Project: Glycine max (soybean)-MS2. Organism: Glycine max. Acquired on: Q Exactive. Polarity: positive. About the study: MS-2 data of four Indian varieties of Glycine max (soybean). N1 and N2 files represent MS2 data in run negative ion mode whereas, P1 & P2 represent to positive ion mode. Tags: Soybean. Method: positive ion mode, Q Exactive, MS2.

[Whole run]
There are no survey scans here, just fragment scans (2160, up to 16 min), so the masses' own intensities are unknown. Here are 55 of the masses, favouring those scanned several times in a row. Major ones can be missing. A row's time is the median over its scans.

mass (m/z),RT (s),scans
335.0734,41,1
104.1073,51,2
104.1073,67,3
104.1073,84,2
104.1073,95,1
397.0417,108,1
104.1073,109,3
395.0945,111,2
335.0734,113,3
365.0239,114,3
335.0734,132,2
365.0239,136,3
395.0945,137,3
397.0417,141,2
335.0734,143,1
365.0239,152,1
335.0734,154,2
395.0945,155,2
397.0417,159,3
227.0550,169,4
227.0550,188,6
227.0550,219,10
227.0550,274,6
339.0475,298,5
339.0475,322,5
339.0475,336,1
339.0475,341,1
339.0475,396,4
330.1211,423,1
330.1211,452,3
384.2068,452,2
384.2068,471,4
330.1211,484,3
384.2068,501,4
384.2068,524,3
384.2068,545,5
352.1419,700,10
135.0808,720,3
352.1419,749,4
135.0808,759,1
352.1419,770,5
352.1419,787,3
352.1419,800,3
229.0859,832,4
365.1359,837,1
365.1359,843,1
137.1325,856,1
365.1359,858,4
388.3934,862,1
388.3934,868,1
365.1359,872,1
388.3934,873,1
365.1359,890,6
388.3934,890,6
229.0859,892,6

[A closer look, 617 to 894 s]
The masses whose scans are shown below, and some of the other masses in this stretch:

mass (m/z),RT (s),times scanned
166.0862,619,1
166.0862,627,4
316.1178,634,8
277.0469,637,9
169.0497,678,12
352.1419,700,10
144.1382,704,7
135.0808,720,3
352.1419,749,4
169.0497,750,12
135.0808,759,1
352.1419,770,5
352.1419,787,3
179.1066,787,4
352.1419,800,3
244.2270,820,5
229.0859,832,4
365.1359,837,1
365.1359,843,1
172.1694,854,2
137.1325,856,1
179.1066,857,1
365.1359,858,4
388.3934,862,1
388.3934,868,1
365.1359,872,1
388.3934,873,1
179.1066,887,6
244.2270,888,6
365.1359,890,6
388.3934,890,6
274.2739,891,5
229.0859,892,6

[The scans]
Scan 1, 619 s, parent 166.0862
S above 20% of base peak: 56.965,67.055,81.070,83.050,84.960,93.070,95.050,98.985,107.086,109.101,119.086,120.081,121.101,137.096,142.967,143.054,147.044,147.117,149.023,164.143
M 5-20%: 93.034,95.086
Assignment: Ion formula probably C9H12NO2+. Some main peaks are unassigned, so the spectrum may be mixed.

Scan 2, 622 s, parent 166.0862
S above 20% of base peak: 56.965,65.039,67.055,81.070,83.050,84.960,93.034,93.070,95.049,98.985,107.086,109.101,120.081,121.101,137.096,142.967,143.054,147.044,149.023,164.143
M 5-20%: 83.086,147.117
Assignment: Ion formula probably C9H12NO2+.

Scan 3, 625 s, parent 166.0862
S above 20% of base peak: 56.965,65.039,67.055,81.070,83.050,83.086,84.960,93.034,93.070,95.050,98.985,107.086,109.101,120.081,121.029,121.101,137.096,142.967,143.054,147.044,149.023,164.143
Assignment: Likely formula C9H11NO2 ([M+H]+, ion C9H12NO2+).

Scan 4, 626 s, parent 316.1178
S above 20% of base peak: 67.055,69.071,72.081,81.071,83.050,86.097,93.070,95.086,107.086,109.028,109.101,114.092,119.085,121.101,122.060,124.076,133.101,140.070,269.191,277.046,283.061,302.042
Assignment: Ion formula probably C17H18NO5+.
Fragment ions:
- 67.055 = C5H7+
- 69.071 = C5H9+
- 72.081 = C4H10N+
- 81.071 = C6H9+
- 83.050 = C5H7O+
- 86.097 = C5H12N+
- 93.070 = C7H9+
- 95.086 = C7H11+
- 107.086 = C8H11+
- 109.028 = C6H5O2+
- 109.101 = C8H13+
- 114.092 = C6H12NO+
- 119.085 = C9H11+ loss of C8H7NO5
- 121.101 = C9H13+ loss of C8H5NO5
- 122.060 = C7H8NO+ loss of C10H10O4
- 124.076 = C7H10NO+ loss of C10H8O4
- 133.101 = C10H13+ loss of C7H5NO5
- 140.070 = C7H10NO2+ loss of C10H8O3

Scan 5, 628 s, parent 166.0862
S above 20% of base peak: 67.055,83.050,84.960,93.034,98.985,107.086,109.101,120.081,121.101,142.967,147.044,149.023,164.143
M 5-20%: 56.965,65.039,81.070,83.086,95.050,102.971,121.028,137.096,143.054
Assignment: Likely formula C9H11NO2 ([M+H]+, ion C9H12NO2+).

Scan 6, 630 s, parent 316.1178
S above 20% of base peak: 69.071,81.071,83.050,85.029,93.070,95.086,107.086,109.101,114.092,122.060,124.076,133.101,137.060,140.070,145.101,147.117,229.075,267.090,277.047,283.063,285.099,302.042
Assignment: Ion formula probably C17H18NO5+.
Fragment ions:
- 69.071 = C5H9+
- 81.071 = C6H9+
- 83.050 = C5H7O+
- 85.029 = C4H5O2+
- 93.070 = C7H9+
- 95.086 = C7H11+
- 107.086 = C8H11+
- 109.101 = C8H13+
- 114.092 = C6H12NO+
- 122.060 = C7H8NO+ loss of C10H10O4
- 124.076 = C7H10NO+ loss of C10H8O4
- 133.101 = C10H13+ loss of C7H5NO5
- 137.060 = C8H9O2+ loss of C9H9NO3
- 140.070 = C7H10NO2+ loss of C10H8O3
- 145.101 = C11H13+ loss of C6H5NO5
- 147.117 = C11H15+ loss of C6H3NO5
- 267.090 = C16H13NO3+•
- 285.099 = C16H15NO4+•

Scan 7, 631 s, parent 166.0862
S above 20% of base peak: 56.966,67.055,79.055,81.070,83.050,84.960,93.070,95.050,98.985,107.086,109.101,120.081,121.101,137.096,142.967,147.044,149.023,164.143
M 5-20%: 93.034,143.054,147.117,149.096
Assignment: Ion formula probably C9H12NO2+.

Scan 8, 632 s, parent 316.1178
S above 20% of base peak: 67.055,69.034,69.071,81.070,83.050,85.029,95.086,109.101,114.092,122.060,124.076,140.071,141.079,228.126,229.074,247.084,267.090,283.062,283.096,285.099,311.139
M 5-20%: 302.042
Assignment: Ion formula probably C17H18NO5+.
Fragment ions:
- 67.055 = C5H7+
- 69.034 = C4H5O+
- 69.071 = C5H9+
- 81.070 = C6H9+
- 83.050 = C5H7O+
- 85.029 = C4H5O2+
- 95.086 = C7H11+
- 109.101 = C8H13+
- 114.092 = C6H12NO+
- 122.060 = C7H8NO+ loss of C10H10O4
- 124.076 = C7H10NO+ loss of C10H8O4
- 140.071 = C7H10NO2+ loss of C10H8O3
- 229.074 = C13H11NO3+•
- 247.084 = C13H13NO4+•
- 285.099 = C16H15NO4+•

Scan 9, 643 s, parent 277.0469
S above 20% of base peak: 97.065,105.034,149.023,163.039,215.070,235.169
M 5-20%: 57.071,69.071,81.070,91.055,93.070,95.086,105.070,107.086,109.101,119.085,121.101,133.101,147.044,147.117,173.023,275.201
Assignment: Likely formula C12H14O5 ([M+K]+, ion C12H14KO5+).
Fragment ions:
- 57.071 = C4H9+
- 69.071 = C5H9+
- 81.070 = C6H9+ loss of C6H5KO5
- 91.055 = C7H7+ loss of C5H7KO5
- 93.070 = C7H9+ loss of C5H5KO5
- 95.086 = C7H11+ loss of C5H3KO5
- 97.065 = C6H9O+ loss of C6H5KO4
- 105.034 = C7H5O+ loss of C5H9KO4
- 105.070 = C8H9+ loss of C4H5KO5
- 107.086 = C8H11+ loss of C4H3KO5
- 109.101 = C8H13+ loss of C4HKO5
- 119.085 = C9H11+ loss of C3H3KO5
- 121.101 = C9H13+ loss of C3HKO5
- 133.101 = C10H13+ loss of C2HKO5
- 147.044 = C9H7O2+ loss of C3H7KO3
- 149.023 = C8H5O3+ loss of C4H9KO2
- 163.039 = C9H7O3+ loss of C3H7KO2

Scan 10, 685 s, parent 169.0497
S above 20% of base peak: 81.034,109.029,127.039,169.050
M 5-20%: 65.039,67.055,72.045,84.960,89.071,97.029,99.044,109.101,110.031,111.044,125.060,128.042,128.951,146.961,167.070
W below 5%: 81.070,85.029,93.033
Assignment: Ion formula C8H9O4+; adduct and structure open.
Fragment ions:
- 65.039 = C5H5+ loss of C3H4O4
- 67.055 = C5H7+ loss of C3H2O4
- 81.034 = C5H5O+ loss of C3H4O3
- 81.070 = C6H9+ loss of C2O4
- 85.029 = C4H5O2+ loss of C4H4O2
- 93.033 = C6H5O+ loss of C2H4O3
- 97.029 = C5H5O2+ loss of C3H4O2
- 99.044 = C5H7O2+ loss of C3H2O2
- 109.029 = C6H5O2+ loss of C2H4O2
- 111.044 = C6H7O2+ loss of C2H2O2
- 125.060 = C7H9O2+ loss of CO2
- 127.039 = C6H7O3+ loss of C2H2O
- 169.050 = C8H9O4+ (precursor)

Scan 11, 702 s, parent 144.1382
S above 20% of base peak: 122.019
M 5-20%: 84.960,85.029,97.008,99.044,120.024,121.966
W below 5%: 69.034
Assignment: Ion formula probably C8H18NO+. Some main peaks are unassigned, so the spectrum may be mixed.

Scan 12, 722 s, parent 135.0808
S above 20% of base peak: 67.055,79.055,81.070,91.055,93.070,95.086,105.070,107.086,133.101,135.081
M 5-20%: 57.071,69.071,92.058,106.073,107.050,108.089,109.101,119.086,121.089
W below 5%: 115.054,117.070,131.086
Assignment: Likely formula C9H10O ([M+H]+, ion C9H11O+).
Fragment ions:
- 67.055 = C5H7+ loss of C4H4O
- 69.071 = C5H9+ loss of C4H2O
- 79.055 = C6H7+ loss of C3H4O
- 81.070 = C6H9+ loss of C3H2O
- 91.055 = C7H7+ loss of C2H4O
- 93.070 = C7H9+ loss of C2H2O
- 105.070 = C8H9+ loss of CH2O
- 107.050 = C7H7O+ loss of C2H4
- 107.086 = C8H11+ loss of CO
- 117.070 = C9H9+ loss of H2O
- 135.081 = C9H11O+ (precursor)
Chance of each structure for C9H10O [M+H]+:
- Chavicol, C=CCc1ccc(O)cc1 10%
- Cinnamic alcohol, OCC=Cc1ccccc1 9%
- (4-Vinylphenyl)methanol, C=Cc1ccc(CO)cc1 3%
- other 78%

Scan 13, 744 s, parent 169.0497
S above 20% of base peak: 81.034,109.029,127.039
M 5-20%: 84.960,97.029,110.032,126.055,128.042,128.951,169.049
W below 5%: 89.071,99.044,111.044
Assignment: Ion formula C8H9O4+; adduct and structure open.
Fragment ions:
- 81.034 = C5H5O+ loss of C3H4O3
- 97.029 = C5H5O2+ loss of C3H4O2
- 99.044 = C5H7O2+ loss of C3H2O2
- 109.029 = C6H5O2+ loss of C2H4O2
- 111.044 = C6H7O2+ loss of C2H2O2
- 127.039 = C6H7O3+ loss of C2H2O
- 169.049 = C8H9O4+ (precursor)

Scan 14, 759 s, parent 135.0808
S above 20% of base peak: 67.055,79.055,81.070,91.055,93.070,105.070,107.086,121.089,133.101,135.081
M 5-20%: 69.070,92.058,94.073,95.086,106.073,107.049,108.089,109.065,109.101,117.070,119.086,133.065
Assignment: Ion formula C9H11O+; adduct and structure open.
Fragment ions:
- 67.055 = C5H7+ loss of C4H4O
- 69.070 = C5H9+ loss of C4H2O
- 79.055 = C6H7+ loss of C3H4O
- 81.070 = C6H9+ loss of C3H2O
- 91.055 = C7H7+ loss of C2H4O
- 93.070 = C7H9+ loss of C2H2O
- 105.070 = C8H9+ loss of CH2O
- 107.049 = C7H7O+ loss of C2H4
- 107.086 = C8H11+ loss of CO
- 109.065 = C7H9O+ loss of C2H2
- 117.070 = C9H9+ loss of H2O
- 135.081 = C9H11O+ (precursor)

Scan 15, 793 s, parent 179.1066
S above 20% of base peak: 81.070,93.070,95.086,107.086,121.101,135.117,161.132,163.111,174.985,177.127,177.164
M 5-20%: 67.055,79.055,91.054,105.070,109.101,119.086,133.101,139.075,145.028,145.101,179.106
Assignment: Ion formula C11H15O2+; adduct and structure open.
Fragment ions:
- 67.055 = C5H7+ loss of C6H8O2
- 79.055 = C6H7+ loss of C5H8O2
- 81.070 = C6H9+ loss of C5H6O2
- 91.054 = C7H7+ loss of C4H8O2
- 93.070 = C7H9+ loss of C4H6O2
- 95.086 = C7H11+ loss of C4H4O2
- 105.070 = C8H9+ loss of C3H6O2
- 107.086 = C8H11+ loss of C3H4O2
- 109.101 = C8H13+ loss of C3H2O2
- 119.086 = C9H11+ loss of C2H4O2
- 121.101 = C9H13+ loss of C2H2O2
- 133.101 = C10H13+ loss of CH2O2
- 135.117 = C10H15+ loss of CO2
- 139.075 = C8H11O2+ loss of C3H4
- 179.106 = C11H15O2+ (precursor)

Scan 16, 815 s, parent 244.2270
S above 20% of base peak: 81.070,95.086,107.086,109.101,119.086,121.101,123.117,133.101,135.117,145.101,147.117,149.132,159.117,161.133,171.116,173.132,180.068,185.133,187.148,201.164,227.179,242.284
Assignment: Ion formula probably C14H30NO2+. This scan alone may not settle the call.

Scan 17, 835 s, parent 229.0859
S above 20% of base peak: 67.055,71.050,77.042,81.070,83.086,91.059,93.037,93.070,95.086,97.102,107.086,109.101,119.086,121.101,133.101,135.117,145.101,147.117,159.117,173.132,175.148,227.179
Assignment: Ion formula probably C14H13O3+. The call may need more than this one scan.

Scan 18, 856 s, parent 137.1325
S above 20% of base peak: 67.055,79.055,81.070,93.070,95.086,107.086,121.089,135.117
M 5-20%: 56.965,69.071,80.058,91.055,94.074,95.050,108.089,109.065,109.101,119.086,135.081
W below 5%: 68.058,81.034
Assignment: Ion formula C10H17+; adduct and structure open.
Fragment ions:
- 67.055 = C5H7+ loss of C5H10
- 69.071 = C5H9+ loss of C5H8
- 79.055 = C6H7+ loss of C4H10
- 81.070 = C6H9+ loss of C4H8
- 93.070 = C7H9+ loss of C3H8
- 95.086 = C7H11+ loss of C3H6
- 107.086 = C8H11+ loss of C2H6
- 109.101 = C8H13+ loss of C2H4

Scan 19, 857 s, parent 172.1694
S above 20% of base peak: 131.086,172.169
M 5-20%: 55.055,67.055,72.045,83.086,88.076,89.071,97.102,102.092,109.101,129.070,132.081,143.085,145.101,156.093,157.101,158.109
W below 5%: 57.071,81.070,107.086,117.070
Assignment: Likely formula C10H21NO ([M+H]+, ion C10H22NO+).

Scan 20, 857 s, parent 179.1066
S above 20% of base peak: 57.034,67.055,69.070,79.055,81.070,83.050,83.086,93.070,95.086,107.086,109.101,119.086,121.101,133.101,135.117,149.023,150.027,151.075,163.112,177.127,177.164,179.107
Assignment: Ion formula C11H15O2+; adduct and structure open.
Fragment ions:
- 57.034 = C3H5O+ loss of C8H10O
- 67.055 = C5H7+ loss of C6H8O2
- 69.070 = C5H9+ loss of C6H6O2
- 79.055 = C6H7+ loss of C5H8O2
- 81.070 = C6H9+ loss of C5H6O2
- 83.050 = C5H7O+ loss of C6H8O
- 83.086 = C6H11+ loss of C5H4O2
- 93.070 = C7H9+ loss of C4H6O2
- 95.086 = C7H11+ loss of C4H4O2
- 107.086 = C8H11+ loss of C3H4O2
- 109.101 = C8H13+ loss of C3H2O2
- 119.086 = C9H11+ loss of C2H4O2
- 121.101 = C9H13+ loss of C2H2O2
- 133.101 = C10H13+ loss of CH2O2
- 135.117 = C10H15+ loss of CO2
- 151.075 = C9H11O2+ loss of C2H4
- 179.107 = C11H15O2+ (precursor)

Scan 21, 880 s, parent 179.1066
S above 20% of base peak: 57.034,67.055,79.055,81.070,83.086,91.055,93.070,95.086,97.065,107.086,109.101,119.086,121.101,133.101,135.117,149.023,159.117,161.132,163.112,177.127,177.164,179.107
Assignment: Ion formula C11H15O2+; adduct and structure open.
Fragment ions:
- 57.034 = C3H5O+ loss of C8H10O
- 67.055 = C5H7+ loss of C6H8O2
- 79.055 = C6H7+ loss of C5H8O2
- 81.070 = C6H9+ loss of C5H6O2
- 83.086 = C6H11+ loss of C5H4O2
- 91.055 = C7H7+ loss of C4H8O2
- 93.070 = C7H9+ loss of C4H6O2
- 95.086 = C7H11+ loss of C4H4O2
- 97.065 = C6H9O+ loss of C5H6O
- 107.086 = C8H11+ loss of C3H4O2
- 109.101 = C8H13+ loss of C3H2O2
- 119.086 = C9H11+ loss of C2H4O2
- 121.101 = C9H13+ loss of C2H2O2
- 133.101 = C10H13+ loss of CH2O2
- 135.117 = C10H15+ loss of CO2
- 179.107 = C11H15O2+ (precursor)

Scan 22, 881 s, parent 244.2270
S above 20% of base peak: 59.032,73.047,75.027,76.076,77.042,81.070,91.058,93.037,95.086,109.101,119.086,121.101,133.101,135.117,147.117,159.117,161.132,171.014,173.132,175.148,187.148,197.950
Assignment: Ion formula probably C14H30NO2+.

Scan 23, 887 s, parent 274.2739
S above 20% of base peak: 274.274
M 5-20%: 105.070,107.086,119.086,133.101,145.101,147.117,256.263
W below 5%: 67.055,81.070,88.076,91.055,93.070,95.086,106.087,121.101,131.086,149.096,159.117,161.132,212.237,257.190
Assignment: Ion formula C16H36NO2+; adduct and structure open.

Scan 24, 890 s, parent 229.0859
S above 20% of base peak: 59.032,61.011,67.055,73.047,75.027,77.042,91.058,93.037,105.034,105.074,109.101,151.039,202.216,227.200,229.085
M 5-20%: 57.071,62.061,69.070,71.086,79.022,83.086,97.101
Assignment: Likely formula C14H12O3 ([M+H]+, ion C14H13O3+). Some main peaks are unassigned, so the spectrum may be mixed.

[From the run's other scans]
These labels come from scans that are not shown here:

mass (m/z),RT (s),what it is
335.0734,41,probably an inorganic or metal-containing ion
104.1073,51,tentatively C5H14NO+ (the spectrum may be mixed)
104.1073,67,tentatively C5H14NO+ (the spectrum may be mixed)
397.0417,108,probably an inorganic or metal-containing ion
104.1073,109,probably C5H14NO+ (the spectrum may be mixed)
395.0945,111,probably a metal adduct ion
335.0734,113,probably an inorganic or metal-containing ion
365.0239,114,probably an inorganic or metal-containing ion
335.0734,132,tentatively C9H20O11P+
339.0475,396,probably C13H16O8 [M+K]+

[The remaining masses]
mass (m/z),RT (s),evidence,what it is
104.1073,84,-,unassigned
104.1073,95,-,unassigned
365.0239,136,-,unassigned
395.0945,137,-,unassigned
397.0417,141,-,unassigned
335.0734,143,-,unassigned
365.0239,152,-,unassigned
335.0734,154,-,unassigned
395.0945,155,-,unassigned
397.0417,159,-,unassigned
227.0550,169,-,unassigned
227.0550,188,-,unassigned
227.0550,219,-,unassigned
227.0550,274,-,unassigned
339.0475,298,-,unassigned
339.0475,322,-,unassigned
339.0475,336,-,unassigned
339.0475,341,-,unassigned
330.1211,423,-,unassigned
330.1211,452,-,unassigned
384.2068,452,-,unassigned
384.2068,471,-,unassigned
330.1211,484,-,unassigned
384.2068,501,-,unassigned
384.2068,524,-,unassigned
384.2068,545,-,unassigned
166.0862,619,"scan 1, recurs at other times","tentatively C9H12NO2+ (the spectrum may be mixed) (perhaps background, or a peak's tail)"
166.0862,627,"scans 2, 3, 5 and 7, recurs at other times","probably C9H11NO2 [M+H]+ (perhaps background, or a peak's tail)"
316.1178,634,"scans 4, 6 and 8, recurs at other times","tentatively C17H18NO5+ (perhaps background, or a peak's tail)"
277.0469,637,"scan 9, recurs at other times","probably C12H14O5 [M+K]+ (perhaps background, or a peak's tail)"
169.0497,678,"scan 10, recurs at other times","C8H9O4+ (perhaps background, or a peak's tail)"
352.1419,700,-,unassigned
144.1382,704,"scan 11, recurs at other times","tentatively C8H18NO+ (the spectrum may be mixed) (perhaps background, or a peak's tail)"
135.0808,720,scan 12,probably C9H10O [M+H]+
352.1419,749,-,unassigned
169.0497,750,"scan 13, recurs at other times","C8H9O4+ (perhaps background, or a peak's tail)"
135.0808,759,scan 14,C9H11O+
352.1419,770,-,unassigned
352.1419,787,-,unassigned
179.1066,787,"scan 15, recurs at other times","C11H15O2+ (perhaps background, or a peak's tail)"
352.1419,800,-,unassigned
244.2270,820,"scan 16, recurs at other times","tentatively C14H30NO2+ (perhaps background, or a peak's tail)"
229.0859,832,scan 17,tentatively C14H13O3+
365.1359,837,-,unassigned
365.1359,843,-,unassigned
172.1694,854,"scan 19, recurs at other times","probably C10H21NO [M+H]+ (perhaps background, or a peak's tail)"
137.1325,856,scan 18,C10H17+
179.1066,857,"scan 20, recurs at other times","C11H15O2+ (perhaps background, or a peak's tail)"
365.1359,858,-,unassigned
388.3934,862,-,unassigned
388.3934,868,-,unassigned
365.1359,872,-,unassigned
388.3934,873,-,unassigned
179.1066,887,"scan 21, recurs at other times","C11H15O2+ (perhaps background, or a peak's tail)"
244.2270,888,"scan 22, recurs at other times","tentatively C14H30NO2+ (perhaps background, or a peak's tail)"
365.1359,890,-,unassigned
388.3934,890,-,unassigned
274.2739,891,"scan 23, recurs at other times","probably C16H36NO2+ (perhaps background, or a peak's tail)"
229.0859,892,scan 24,probably C14H12O3 [M+H]+ (the spectrum may be mixed)